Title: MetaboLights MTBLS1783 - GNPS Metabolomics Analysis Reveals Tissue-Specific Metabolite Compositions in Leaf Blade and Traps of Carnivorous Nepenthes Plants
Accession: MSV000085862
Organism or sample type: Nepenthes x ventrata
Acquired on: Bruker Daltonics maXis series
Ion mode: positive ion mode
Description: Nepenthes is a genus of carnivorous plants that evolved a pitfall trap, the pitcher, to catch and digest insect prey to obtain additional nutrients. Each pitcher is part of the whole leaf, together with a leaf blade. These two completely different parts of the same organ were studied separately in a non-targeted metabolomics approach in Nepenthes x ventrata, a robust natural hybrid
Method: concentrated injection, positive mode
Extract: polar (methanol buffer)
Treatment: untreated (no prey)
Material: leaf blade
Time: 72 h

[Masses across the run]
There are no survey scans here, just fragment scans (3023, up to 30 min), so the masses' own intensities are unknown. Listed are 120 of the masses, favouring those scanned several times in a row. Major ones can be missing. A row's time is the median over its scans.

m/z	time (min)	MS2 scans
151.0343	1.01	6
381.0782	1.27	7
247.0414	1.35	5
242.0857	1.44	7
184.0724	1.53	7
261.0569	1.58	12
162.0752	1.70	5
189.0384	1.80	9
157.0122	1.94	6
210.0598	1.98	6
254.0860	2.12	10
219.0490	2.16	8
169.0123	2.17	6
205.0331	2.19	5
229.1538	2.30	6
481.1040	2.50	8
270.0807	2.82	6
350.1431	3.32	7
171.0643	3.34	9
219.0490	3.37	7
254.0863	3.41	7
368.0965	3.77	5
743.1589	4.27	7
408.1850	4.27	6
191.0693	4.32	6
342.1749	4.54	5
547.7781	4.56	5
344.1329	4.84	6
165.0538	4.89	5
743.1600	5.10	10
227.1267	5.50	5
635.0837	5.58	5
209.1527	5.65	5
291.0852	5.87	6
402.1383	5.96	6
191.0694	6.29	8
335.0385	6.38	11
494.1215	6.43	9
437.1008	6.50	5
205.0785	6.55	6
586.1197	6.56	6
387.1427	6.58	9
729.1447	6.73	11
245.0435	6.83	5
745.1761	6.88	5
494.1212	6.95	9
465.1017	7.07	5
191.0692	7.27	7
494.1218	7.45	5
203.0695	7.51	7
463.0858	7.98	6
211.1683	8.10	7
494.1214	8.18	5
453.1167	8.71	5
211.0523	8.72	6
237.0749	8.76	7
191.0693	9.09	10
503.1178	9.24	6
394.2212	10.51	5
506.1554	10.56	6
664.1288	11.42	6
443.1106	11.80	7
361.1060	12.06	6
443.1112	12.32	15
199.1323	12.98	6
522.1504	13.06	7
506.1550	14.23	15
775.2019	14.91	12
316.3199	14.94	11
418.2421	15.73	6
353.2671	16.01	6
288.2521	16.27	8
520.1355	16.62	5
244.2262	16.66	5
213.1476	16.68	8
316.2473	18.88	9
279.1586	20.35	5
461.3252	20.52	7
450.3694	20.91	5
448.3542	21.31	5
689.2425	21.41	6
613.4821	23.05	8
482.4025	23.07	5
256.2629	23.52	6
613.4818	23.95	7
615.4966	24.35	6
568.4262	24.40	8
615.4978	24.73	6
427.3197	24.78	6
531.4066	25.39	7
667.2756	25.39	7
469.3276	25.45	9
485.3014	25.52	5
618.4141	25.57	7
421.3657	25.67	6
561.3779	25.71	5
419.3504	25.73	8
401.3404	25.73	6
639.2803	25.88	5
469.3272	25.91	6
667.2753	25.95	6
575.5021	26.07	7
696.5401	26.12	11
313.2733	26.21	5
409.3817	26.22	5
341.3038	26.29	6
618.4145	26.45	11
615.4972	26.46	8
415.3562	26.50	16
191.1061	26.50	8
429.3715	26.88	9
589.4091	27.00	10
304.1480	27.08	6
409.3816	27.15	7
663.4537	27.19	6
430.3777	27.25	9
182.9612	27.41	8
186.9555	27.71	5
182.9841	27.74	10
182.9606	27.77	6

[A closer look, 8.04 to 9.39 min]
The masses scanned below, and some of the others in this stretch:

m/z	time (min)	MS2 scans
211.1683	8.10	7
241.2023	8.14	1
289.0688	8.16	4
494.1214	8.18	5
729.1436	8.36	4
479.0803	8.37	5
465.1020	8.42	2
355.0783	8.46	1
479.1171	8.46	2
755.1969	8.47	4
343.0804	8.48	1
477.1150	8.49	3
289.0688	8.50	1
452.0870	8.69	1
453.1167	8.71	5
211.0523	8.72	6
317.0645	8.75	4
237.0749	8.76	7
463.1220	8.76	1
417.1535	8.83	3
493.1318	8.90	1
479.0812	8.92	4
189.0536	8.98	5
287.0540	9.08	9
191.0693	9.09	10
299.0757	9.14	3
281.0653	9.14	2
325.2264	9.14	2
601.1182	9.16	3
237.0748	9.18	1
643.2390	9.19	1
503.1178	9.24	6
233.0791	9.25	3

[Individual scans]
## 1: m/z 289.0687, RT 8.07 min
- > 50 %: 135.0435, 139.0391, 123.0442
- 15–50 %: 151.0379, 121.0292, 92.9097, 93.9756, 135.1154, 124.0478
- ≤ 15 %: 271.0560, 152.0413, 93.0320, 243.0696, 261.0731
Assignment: Ion formula C15H13O6+; adduct and structure open.
Ranked candidates: O=C1c2ccc(O)cc2OCC1c1cc(O)c(O)c(O)c1 as [M+H]+: 0.04; Epigallocatechin, Oc1cc(O)c2c(c1)OC(c1cc(O)c(O)c(O)c1)C(O)C2 as [M+H-H2O]+: 0.04; O=C1Cc2c(O)cc(O)cc2OC1c1ccc(O)c(O)c1 as [M+H]+: 0.04; O=C1c2cc(O)cc(O)c2OCC1c1ccc(O)c(O)c1 as [M+H]+: 0.03; none of these: 0.85
Peak assignments: m/z 151.0379 C8H7O3+; m/z 139.0391 C7H7O3+; m/z 135.0435 C8H7O2+; m/z 123.0442 C7H7O2+

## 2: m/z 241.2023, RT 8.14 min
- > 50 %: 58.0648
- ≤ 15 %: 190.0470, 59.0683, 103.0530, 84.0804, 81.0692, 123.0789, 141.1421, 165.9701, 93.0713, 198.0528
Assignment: By mass alone: 84.0804 C5H10N+, 58.0648 C3H8N+.

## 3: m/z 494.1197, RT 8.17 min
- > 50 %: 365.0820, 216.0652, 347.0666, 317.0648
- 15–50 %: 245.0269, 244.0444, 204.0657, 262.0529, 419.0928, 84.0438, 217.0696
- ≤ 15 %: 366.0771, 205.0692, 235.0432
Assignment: By mass alone: 84.0438 C4H6NO+. Commonly read as 84.0438 (glutamate or glutamine fragment), though other structures fit.

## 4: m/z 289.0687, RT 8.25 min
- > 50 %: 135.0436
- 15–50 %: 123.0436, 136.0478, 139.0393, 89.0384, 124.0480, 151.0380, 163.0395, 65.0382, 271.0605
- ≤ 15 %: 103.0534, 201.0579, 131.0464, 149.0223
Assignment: Likely formula C15H12O6 ([M+H]+, ion C15H13O6+).
Ranked candidates for C15H12O6 [M+H]+: O=C1Cc2c(O)cc(O)cc2OC1c1ccc(O)c(O)c1: 0.13; 2-(3,4-dihydroxyphenyl)-4H-chromene-4,5,7-triol, Oc1cc(O)c2c(c1)OC(c1ccc(O)c(O)c1)=CC2O: 0.06; 4-(5,7-dihydroxy-2H-chromen-3-yl)benzene-1,2,3-triol, Oc1cc(O)c2c(c1)OCC(c1ccc(O)c(O)c1O)=C2: 0.03; none of these: 0.78
Peak assignments: m/z 271.0605 C15H11O5+; m/z 163.0395 C9H7O3+; m/z 151.0380 C8H7O3+; m/z 149.0223 C8H5O3+; m/z 139.0393 C7H7O3+; m/z 135.0436 C8H7O2+; m/z 123.0436 C7H7O2+; m/z 103.0534 C8H7+; m/z 89.0384 C7H5+; m/z 65.0382 C5H5+

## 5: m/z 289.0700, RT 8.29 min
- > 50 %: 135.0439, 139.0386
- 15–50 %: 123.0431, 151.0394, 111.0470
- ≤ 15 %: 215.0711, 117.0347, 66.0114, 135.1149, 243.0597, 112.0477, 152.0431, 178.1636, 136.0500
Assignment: Ion formula C15H13O6+; adduct and structure open.
Ranked candidates: Epigallocatechin, Oc1cc(O)c2c(c1)OC(c1cc(O)c(O)c(O)c1)C(O)C2 as [M+H-H2O]+: 0.21; 3',4',5,7-Tetrahydroxyisoflavanone, O=C1c2c(O)cc(O)cc2OCC1c1ccc(O)c(O)c1 as [M+H]+: 0.09; O=C1c2cc(O)cc(O)c2OCC1c1ccc(O)c(O)c1 as [M+H]+: 0.08; Dalbergioidin, O=C1c2c(O)cc(O)cc2OCC1c1ccc(O)cc1O as [M+H]+: 0.04; none of these: 0.58
Peak assignments: m/z 151.0394 C8H7O3+; m/z 139.0386 C7H7O3+; m/z 135.0439 C8H7O2+; m/z 123.0431 C7H7O2+

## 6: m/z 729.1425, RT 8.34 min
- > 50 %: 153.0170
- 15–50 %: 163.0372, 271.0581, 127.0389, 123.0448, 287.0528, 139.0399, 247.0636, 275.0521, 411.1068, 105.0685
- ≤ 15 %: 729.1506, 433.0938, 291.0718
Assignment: Ion formula probably C37H29O16+.
Peak assignments: m/z 729.1506 C37H29O16+ (precursor); m/z 411.1068 C22H19O8+; m/z 291.0718 C11H15O9+; m/z 287.0528 C15H11O6+; m/z 271.0581 C15H11O5+; m/z 153.0170 C7H5O4+; m/z 127.0389 C6H7O3+

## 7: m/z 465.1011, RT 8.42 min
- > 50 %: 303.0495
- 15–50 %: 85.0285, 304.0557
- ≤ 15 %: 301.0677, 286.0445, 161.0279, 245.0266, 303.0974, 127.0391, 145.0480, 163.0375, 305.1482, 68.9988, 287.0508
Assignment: Ion formula C21H21O12+; adduct and structure open. Class: Flavonoids.
Peak assignments: m/z 303.0495 C15H11O7+; m/z 127.0391 C6H7O3+; m/z 85.0285 C4H5O2+

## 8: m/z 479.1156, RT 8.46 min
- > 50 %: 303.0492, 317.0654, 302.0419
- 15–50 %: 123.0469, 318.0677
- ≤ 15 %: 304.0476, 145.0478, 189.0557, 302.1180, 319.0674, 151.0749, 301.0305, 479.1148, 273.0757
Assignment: Ion formula C22H23O12+; adduct and structure open. Class: Flavonoids.
Peak assignments: m/z 479.1148 C22H23O12+ (precursor); m/z 317.0654 C16H13O7+; m/z 303.0492 C15H11O7+; m/z 302.0419 C15H10O7+•; m/z 273.0757 C15H13O5+; m/z 151.0749 C9H11O2+

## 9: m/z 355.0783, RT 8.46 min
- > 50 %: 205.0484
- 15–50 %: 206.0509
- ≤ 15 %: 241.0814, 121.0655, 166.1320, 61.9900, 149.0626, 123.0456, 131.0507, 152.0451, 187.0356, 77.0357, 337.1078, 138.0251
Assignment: Ion formula probably C19H15O7+. This scan alone may not settle the call.
Peak assignments: m/z 205.0484 C11H9O4+; m/z 121.0655 C8H9O+

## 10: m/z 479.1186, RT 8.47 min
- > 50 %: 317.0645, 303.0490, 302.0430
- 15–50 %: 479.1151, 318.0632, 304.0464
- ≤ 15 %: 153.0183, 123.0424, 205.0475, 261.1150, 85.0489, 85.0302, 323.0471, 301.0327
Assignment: Ion formula C22H23O12+; adduct and structure open. Class: Flavonoids.
Peak assignments: m/z 479.1151 C22H23O12+ (precursor); m/z 317.0645 C16H13O7+; m/z 303.0490 C15H11O7+; m/z 302.0430 C15H10O7+•; m/z 301.0327 C15H9O7+; m/z 153.0183 C7H5O4+

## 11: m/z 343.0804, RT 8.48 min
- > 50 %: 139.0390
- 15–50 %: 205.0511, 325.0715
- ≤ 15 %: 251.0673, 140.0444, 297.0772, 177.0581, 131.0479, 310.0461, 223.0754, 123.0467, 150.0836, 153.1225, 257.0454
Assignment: Ion formula probably C18H15O7+. This scan alone may not settle the call.
Peak assignments: m/z 325.0715 C18H13O6+; m/z 223.0754 C15H11O2+; m/z 139.0390 C7H7O3+; m/z 131.0479 C9H7O+

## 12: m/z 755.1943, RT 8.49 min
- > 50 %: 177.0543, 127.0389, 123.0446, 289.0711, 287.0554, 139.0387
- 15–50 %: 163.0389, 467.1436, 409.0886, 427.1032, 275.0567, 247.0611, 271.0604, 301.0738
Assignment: Likely formula C40H34O15 ([M+H]+, ion C40H35O15+).
Ranked candidates for C40H34O15 [M+H]+: COc1cc(C=CC(=O)OC2Cc3c(O)cc(O)c(C4c5c(O)cc(O)cc5OC(c5ccc(O)c(O)c5)C4O)c3OC2c2ccc(O)c(O)c2)ccc1O (in silico): 0.19; none of these: 0.81
Peak assignments: m/z 427.1032 C22H19O9+; m/z 289.0711 C15H13O6+; m/z 287.0554 C15H11O6+; m/z 271.0604 C15H11O5+; m/z 177.0543 C10H9O3+; m/z 163.0389 C9H7O3+; m/z 139.0387 C7H7O3+; m/z 127.0389 C6H7O3+; m/z 123.0446 C7H7O2+

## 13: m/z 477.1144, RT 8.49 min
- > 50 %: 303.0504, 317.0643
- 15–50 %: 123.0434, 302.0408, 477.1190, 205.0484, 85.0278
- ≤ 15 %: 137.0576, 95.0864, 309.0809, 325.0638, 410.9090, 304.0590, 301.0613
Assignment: By mass alone: 85.0278 C4H5O2+.

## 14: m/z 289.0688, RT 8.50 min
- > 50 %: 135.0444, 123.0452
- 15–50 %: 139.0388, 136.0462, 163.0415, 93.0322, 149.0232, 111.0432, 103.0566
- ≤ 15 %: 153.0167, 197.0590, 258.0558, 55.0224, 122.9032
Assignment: Ion formula C15H13O6+; adduct and structure open.

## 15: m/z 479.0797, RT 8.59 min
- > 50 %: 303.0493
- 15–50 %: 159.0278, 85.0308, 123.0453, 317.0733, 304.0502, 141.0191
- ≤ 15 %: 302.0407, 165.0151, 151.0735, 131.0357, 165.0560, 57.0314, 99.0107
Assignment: Likely Quercetin-3-O-glucuronide, O=C(O)C1OC(Oc2c(-c3ccc(O)c(O)c3)oc3cc(O)cc(O)c3c2=O)C(O)C(O)C1O or a close isomer (C21H18O13, [M+H]+).

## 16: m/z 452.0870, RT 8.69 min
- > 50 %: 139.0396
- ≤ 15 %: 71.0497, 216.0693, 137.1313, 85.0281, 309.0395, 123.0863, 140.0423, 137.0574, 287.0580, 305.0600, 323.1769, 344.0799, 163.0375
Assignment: By mass alone: 137.1313 C10H17+, 85.0281 C4H5O2+, 71.0497 C4H7O+. Candidate ion formulas, none certain: C20H19N3NaO6S+ 0.15.

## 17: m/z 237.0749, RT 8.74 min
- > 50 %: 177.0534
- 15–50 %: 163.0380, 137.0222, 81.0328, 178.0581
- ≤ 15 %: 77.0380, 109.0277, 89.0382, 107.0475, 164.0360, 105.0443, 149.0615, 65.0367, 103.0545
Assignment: Likely formula C12H12O5 ([M+H]+, ion C12H13O5+).
Peak assignments: m/z 177.0534 C10H9O3+; m/z 163.0380 C9H7O3+; m/z 137.0222 C7H5O3+; m/z 109.0277 C6H5O2+; m/z 103.0545 C8H7+; m/z 89.0382 C7H5+; m/z 81.0328 C5H5O+; m/z 77.0380 C6H5+

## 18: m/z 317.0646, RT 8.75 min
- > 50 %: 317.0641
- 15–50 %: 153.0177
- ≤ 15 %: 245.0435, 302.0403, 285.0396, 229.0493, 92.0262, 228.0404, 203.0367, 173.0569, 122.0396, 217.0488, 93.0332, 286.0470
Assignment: Tentative: Isorhamnetin (C16H12O7, [M+H]+), COc1cc(-c2oc3cc(O)cc(O)c3c(=O)c2O)ccc1O, or a close isomer. The spectrum does not separate it from Tamarixetin (COc1ccc(-c2oc3cc(O)cc(O)c3c(=O)c2O)cc1O). Belongs to Phenylpropanoids and polyketides > Flavonoids.
Peak assignments: m/z 317.0641 C16H13O7+ (precursor); m/z 302.0403 C15H10O7+•; m/z 285.0396 C15H9O6+; m/z 245.0435 C13H9O5+; m/z 229.0493 C13H9O4+; m/z 228.0404 C13H8O4+•; m/z 217.0488 C12H9O4+; m/z 153.0177 C7H5O4+; m/z 93.0332 C6H5O+; m/z 92.0262 C6H4O+•

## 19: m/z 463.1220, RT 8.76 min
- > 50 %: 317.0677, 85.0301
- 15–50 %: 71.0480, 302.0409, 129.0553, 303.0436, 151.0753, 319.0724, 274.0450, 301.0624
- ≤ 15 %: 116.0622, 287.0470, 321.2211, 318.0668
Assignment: Ion formula C22H23O11+; adduct and structure open.

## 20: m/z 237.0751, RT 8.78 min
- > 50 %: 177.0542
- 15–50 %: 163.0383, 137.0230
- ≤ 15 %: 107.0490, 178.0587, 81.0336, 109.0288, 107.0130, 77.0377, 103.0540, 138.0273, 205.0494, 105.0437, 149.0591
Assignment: Likely formula C12H12O5 ([M+H]+, ion C12H13O5+).
Peak assignments: m/z 205.0494 C11H9O4+; m/z 177.0542 C10H9O3+; m/z 163.0383 C9H7O3+; m/z 149.0591 C9H9O2+; m/z 137.0230 C7H5O3+; m/z 109.0288 C6H5O2+; m/z 107.0490 C7H7O+; m/z 103.0540 C8H7+; m/z 81.0336 C5H5O+; m/z 77.0377 C6H5+

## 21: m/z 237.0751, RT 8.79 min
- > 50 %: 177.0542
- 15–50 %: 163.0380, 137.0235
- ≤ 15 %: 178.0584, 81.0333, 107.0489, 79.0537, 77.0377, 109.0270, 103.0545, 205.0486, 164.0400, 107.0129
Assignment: Likely formula C12H12O5 ([M+H]+, ion C12H13O5+).
Peak assignments: m/z 205.0486 C11H9O4+; m/z 177.0542 C10H9O3+; m/z 163.0380 C9H7O3+; m/z 137.0235 C7H5O3+; m/z 107.0489 C7H7O+; m/z 103.0545 C8H7+; m/z 81.0333 C5H5O+; m/z 79.0537 C6H7+; m/z 77.0377 C6H5+

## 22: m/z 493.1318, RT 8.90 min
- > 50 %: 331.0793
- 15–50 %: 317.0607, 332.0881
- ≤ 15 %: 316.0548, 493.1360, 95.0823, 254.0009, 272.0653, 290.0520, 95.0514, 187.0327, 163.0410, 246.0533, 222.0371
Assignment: Ion formula C23H25O12+; adduct and structure open. Class: Flavonoids.
Peak assignments: m/z 493.1360 C23H25O12+ (precursor); m/z 332.0881 C17H16O7+•; m/z 331.0793 C17H15O7+

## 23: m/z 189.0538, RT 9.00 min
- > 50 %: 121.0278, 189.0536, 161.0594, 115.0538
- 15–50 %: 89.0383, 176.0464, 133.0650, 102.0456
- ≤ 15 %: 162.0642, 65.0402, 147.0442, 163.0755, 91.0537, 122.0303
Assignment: Ion formula C11H9O3+; adduct and structure open.
Peak assignments: m/z 189.0536 C11H9O3+ (precursor); m/z 176.0464 C10H8O3+•; m/z 161.0594 C10H9O2+; m/z 147.0442 C9H7O2+; m/z 133.0650 C9H9O+; m/z 121.0278 C7H5O2+; m/z 115.0538 C9H7+; m/z 102.0456 C8H6+•; m/z 91.0537 C7H7+; m/z 89.0383 C7H5+

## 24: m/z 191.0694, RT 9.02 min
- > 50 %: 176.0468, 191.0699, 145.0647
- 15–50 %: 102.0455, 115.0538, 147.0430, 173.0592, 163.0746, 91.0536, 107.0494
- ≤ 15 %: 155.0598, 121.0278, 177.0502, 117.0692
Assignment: Ion formula C11H11O3+; adduct and structure open.
Peak assignments: m/z 191.0699 C11H11O3+ (precursor); m/z 176.0468 C10H8O3+•; m/z 173.0592 C11H9O2+; m/z 163.0746 C10H11O2+; m/z 147.0430 C9H7O2+; m/z 145.0647 C10H9O+; m/z 121.0278 C7H5O2+; m/z 117.0692 C9H9+; m/z 115.0538 C9H7+; m/z 107.0494 C7H7O+; m/z 102.0455 C8H6+•; m/z 91.0536 C7H7+

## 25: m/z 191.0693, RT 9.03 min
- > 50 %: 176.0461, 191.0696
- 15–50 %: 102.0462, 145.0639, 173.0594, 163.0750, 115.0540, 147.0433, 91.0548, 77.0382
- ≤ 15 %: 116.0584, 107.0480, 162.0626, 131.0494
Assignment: Ion formula C11H11O3+; adduct and structure open.
Peak assignments: m/z 191.0696 C11H11O3+ (precursor); m/z 176.0461 C10H8O3+•; m/z 173.0594 C11H9O2+; m/z 163.0750 C10H11O2+; m/z 147.0433 C9H7O2+; m/z 145.0639 C10H9O+; m/z 131.0494 C9H7O+; m/z 115.0540 C9H7+; m/z 107.0480 C7H7O+; m/z 102.0462 C8H6+•; m/z 91.0548 C7H7+; m/z 77.0382 C6H5+

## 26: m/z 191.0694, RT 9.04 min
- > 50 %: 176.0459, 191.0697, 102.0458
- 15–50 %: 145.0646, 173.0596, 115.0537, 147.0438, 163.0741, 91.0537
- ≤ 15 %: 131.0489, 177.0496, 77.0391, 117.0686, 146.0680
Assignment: Ion formula C11H11O3+; adduct and structure open.
Peak assignments: m/z 191.0697 C11H11O3+ (precursor); m/z 176.0459 C10H8O3+•; m/z 173.0596 C11H9O2+; m/z 163.0741 C10H11O2+; m/z 147.0438 C9H7O2+; m/z 145.0646 C10H9O+; m/z 131.0489 C9H7O+; m/z 115.0537 C9H7+; m/z 102.0458 C8H6+•; m/z 91.0537 C7H7+; m/z 77.0391 C6H5+

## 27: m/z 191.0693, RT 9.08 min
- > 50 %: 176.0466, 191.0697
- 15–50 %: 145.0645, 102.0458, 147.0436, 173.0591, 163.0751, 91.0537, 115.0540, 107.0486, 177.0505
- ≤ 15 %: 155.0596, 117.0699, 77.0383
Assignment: Ion formula C11H11O3+; adduct and structure open.
Peak assignments: m/z 191.0697 C11H11O3+ (precursor); m/z 176.0466 C10H8O3+•; m/z 173.0591 C11H9O2+; m/z 163.0751 C10H11O2+; m/z 147.0436 C9H7O2+; m/z 145.0645 C10H9O+; m/z 117.0699 C9H9+; m/z 115.0540 C9H7+; m/z 107.0486 C7H7O+; m/z 102.0458 C8H6+•; m/z 91.0537 C7H7+; m/z 77.0383 C6H5+

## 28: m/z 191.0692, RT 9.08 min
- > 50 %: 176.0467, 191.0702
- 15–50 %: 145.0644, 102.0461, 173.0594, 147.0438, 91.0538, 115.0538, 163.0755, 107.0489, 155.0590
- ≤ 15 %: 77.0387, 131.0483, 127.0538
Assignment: Ion formula C11H11O3+; adduct and structure open.
Peak assignments: m/z 191.0702 C11H11O3+ (precursor); m/z 176.0467 C10H8O3+•; m/z 173.0594 C11H9O2+; m/z 163.0755 C10H11O2+; m/z 147.0438 C9H7O2+; m/z 145.0644 C10H9O+; m/z 131.0483 C9H7O+; m/z 127.0538 C10H7+; m/z 115.0538 C9H7+; m/z 107.0489 C7H7O+; m/z 102.0461 C8H6+•; m/z 91.0538 C7H7+; m/z 77.0387 C6H5+

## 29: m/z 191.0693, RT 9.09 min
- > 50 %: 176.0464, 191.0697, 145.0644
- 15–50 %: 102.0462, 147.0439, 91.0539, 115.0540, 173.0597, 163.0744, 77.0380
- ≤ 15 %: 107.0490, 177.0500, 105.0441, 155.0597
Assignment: Likely formula C11H10O3 ([M+H]+, ion C11H11O3+).
Peak assignments: m/z 191.0697 C11H11O3+ (precursor); m/z 176.0464 C10H8O3+•; m/z 173.0597 C11H9O2+; m/z 163.0744 C10H11O2+; m/z 147.0439 C9H7O2+; m/z 145.0644 C10H9O+; m/z 115.0540 C9H7+; m/z 107.0490 C7H7O+; m/z 102.0462 C8H6+•; m/z 91.0539 C7H7+; m/z 77.0380 C6H5+

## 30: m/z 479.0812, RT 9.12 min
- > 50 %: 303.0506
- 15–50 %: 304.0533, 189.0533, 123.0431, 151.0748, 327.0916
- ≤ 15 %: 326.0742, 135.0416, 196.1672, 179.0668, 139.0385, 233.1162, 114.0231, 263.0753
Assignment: Likely formula C21H18O13 ([M+H]+, ion C21H19O13+). This scan alone may not settle the call.
Ranked candidates for C21H18O13 [M+H]+: Quercetin-3-O-glucuronide, O=C(O)C1OC(Oc2c(-c3ccc(O)c(O)c3)oc3cc(O)cc(O)c3c2=O)C(O)C(O)C1O: 0.27; none of these: 0.73
Peak assignments: m/z 303.0506 C15H11O7+; m/z 189.0533 C11H9O3+; m/z 151.0748 C9H11O2+; m/z 139.0385 C7H7O3+; m/z 123.0431 C7H7O2+

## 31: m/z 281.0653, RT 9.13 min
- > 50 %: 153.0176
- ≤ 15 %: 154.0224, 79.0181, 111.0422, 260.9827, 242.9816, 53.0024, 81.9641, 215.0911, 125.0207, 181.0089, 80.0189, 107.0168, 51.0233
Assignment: Ion formula probably C13H13O7+. This scan alone may not settle the call.
Peak assignments: m/z 153.0176 C7H5O4+; m/z 79.0181 C5H3O+; m/z 53.0024 C3HO+; m/z 51.0233 C4H3+

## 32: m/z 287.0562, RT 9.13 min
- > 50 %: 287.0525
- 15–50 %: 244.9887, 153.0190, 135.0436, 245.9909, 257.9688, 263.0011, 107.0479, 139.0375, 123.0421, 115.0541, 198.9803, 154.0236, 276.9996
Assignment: By mass alone: 115.0541 C9H7+.

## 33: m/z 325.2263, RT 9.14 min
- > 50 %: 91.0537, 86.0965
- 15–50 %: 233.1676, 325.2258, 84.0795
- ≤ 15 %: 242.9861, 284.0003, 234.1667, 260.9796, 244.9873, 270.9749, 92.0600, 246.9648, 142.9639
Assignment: Ion formula C21H29N2O+; adduct and structure open.
Peak assignments: m/z 325.2258 C21H29N2O+ (precursor); m/z 91.0537 C7H7+; m/z 86.0965 C5H12N+

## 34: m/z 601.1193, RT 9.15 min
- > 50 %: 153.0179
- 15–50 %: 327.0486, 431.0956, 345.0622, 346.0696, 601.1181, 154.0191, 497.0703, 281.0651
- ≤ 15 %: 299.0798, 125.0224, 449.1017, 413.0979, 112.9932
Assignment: Ion formula probably C28H25O15+.
Ranked candidates for C28H24O15 [M+H]+: COC1COC(Oc2c(-c3ccc(O)c(O)c3)oc3cc(O)cc(O)c3c2=O)C(OC(=O)c2cc(O)c(O)c(O)c2)C1O: 0.04; 2''-O-Galloylquercitrin, CC1OC(Oc2c(-c3ccc(O)c(O)c3)oc3cc(O)cc(O)c3c2=O)C(OC(=O)c2cc(O)c(O)c(O)c2)C(O)C1O: 0.03; COC1C(O)COC(Oc2c(-c3ccc(O)c(O)c3)oc3cc(O)cc(O)c3c2=O)C1OC(=O)c1cc(O)c(O)c(O)c1: 0.03; none of these: 0.90
Peak assignments: m/z 601.1181 C28H25O15+ (precursor); m/z 497.0703 C24H17O12+; m/z 431.0956 C21H19O10+; m/z 327.0486 C17H11O7+; m/z 281.0651 C13H13O7+; m/z 153.0179 C7H5O4+; m/z 125.0224 C6H5O3+

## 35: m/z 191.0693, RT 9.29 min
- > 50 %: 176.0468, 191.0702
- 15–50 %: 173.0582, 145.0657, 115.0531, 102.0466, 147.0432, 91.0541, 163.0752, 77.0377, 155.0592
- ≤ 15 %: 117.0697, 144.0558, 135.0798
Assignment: Likely formula C11H10O3 ([M+H]+, ion C11H11O3+).
Peak assignments: m/z 191.0702 C11H11O3+ (precursor); m/z 176.0468 C10H8O3+•; m/z 163.0752 C10H11O2+; m/z 147.0432 C9H7O2+; m/z 135.0798 C9H11O+; m/z 117.0697 C9H9+; m/z 115.0531 C9H7+; m/z 102.0466 C8H6+•; m/z 91.0541 C7H7+; m/z 77.0377 C6H5+

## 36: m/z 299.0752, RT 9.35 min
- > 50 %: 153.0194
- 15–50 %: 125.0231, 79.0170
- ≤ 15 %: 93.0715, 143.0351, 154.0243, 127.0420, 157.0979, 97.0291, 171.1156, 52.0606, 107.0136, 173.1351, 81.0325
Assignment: Ion formula probably C13H15O8+.

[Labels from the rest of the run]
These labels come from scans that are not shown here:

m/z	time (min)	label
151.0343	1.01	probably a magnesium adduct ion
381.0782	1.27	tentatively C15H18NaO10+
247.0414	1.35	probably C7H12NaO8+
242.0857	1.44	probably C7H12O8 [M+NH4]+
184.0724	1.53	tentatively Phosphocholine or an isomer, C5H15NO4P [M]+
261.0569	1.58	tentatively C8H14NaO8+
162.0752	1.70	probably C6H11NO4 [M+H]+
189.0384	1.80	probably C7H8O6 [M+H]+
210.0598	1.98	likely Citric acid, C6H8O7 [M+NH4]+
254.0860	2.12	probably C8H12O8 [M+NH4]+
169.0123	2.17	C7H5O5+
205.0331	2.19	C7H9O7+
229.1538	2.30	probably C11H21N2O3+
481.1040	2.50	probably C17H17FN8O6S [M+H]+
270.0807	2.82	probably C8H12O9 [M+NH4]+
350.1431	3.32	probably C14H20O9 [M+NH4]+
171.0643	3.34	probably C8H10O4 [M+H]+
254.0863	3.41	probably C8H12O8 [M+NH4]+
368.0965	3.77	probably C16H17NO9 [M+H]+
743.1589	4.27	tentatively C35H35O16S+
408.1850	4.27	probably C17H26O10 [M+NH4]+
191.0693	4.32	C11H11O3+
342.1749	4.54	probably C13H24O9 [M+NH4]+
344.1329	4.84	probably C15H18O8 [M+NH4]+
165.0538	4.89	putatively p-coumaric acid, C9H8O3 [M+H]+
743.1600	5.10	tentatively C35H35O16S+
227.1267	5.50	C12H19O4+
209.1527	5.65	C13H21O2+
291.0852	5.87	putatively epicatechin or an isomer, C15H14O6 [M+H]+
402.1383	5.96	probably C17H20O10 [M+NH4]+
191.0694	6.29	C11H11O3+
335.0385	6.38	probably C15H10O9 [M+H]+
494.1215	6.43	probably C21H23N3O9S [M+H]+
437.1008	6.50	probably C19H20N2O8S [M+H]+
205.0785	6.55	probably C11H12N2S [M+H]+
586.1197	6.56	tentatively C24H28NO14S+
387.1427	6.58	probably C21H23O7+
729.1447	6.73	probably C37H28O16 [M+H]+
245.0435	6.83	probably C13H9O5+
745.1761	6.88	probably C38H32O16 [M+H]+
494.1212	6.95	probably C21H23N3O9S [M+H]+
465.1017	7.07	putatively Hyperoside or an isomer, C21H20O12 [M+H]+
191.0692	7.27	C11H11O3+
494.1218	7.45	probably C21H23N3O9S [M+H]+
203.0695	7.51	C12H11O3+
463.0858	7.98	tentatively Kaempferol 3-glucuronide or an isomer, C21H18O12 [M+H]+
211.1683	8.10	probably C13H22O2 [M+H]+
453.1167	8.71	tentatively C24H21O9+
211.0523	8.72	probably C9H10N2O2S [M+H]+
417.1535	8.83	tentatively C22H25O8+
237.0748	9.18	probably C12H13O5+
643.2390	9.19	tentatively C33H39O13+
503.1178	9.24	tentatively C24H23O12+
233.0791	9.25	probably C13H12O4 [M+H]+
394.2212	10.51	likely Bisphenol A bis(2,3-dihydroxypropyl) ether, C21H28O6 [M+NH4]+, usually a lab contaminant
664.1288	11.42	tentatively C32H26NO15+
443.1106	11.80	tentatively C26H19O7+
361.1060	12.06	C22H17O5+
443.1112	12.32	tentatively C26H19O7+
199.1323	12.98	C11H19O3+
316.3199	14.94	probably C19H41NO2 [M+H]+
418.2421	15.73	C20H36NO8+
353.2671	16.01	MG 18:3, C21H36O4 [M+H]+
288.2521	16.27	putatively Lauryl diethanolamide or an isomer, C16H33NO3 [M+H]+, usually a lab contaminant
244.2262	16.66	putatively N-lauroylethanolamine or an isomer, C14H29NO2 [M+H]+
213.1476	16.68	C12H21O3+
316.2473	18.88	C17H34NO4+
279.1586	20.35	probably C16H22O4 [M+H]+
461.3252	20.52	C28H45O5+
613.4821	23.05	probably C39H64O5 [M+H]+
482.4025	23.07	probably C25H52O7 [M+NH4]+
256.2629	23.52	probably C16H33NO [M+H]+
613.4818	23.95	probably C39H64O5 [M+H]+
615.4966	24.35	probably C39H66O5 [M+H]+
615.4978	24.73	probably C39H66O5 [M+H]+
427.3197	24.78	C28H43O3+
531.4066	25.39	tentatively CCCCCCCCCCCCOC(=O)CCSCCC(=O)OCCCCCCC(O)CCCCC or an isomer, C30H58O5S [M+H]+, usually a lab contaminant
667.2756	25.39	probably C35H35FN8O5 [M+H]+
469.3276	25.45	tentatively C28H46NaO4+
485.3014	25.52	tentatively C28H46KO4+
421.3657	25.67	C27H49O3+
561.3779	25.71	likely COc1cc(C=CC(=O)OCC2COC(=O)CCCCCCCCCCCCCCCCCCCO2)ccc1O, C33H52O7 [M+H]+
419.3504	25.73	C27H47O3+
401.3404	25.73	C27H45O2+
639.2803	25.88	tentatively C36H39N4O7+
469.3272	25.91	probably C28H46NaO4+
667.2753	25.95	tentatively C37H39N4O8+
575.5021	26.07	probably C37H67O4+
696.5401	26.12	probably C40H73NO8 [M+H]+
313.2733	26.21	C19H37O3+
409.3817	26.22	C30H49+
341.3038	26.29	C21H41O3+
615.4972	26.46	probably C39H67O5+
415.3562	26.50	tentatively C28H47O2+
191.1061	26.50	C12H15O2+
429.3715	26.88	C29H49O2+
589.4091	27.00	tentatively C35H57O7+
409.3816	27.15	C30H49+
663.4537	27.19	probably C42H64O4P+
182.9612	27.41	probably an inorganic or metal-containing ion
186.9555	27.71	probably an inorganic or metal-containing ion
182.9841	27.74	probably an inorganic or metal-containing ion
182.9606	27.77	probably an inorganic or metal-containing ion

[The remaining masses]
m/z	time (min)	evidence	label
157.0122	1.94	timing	probably [M+H-2H2O]+ of the molecule that gives 210.0598 (likely Citric acid)
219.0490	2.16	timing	probably [M+H-H2O]+ of the molecule that gives 254.0860 (C8H12O8)
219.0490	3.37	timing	probably [M+H-H2O]+ of the molecule that gives 254.0863 (C8H12O8)
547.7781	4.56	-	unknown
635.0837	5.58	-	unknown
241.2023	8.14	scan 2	unknown
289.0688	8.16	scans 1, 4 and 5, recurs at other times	probably C15H12O6 [M+H]+ (perhaps background, or a peak's tail)
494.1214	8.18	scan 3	unknown
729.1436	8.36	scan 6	tentatively C37H29O16+
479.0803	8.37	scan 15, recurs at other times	likely Quercetin-3-O-glucuronide or an isomer, C21H18O13 [M+H]+ (perhaps background, or a peak's tail)
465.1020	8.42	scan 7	C21H21O12+
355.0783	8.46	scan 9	tentatively C19H15O7+
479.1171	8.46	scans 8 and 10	C22H23O12+
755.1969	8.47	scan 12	probably C40H34O15 [M+H]+
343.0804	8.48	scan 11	tentatively C18H15O7+
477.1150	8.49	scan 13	unknown
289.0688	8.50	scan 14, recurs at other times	probably C15H13O6+ (perhaps background, or a peak's tail)
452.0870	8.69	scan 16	unknown
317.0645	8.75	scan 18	tentatively Isorhamnetin or an isomer, C16H12O7 [M+H]+
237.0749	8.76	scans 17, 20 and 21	probably C12H12O5 [M+H]+
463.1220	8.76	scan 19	probably C22H23O11+
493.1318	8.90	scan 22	C23H25O12+
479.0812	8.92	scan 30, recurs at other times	probably C21H18O13 [M+H]+ (perhaps background, or a peak's tail)
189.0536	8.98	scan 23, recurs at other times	C11H9O3+ (perhaps background, or a peak's tail)
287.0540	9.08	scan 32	unknown
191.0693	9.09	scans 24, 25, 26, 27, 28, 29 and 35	probably C11H10O3 [M+H]+
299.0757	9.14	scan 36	tentatively C13H15O8+
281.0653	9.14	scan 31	tentatively C13H13O7+
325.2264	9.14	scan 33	C21H29N2O+
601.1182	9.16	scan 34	tentatively C28H25O15+
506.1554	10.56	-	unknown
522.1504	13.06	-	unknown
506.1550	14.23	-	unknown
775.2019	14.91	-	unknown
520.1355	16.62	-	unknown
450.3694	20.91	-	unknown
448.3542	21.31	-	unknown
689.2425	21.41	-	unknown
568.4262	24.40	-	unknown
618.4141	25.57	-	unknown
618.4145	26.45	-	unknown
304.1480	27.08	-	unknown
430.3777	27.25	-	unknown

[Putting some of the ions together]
- At 1.98 min, 2 masses probably come from one molecule, likely Citric acid (C6H8O7): 210.0598 [M+NH4]+ and 157.0122 [M+H-2H2O]+.
- At 2.12 min, 2 masses probably come from one molecule, C8H12O8: 254.0860 [M+NH4]+ and 219.0490 [M+H-H2O]+.
- At 3.41 min, 2 masses probably come from one molecule, C8H12O8: 254.0863 [M+NH4]+ and 219.0490 [M+H-H2O]+.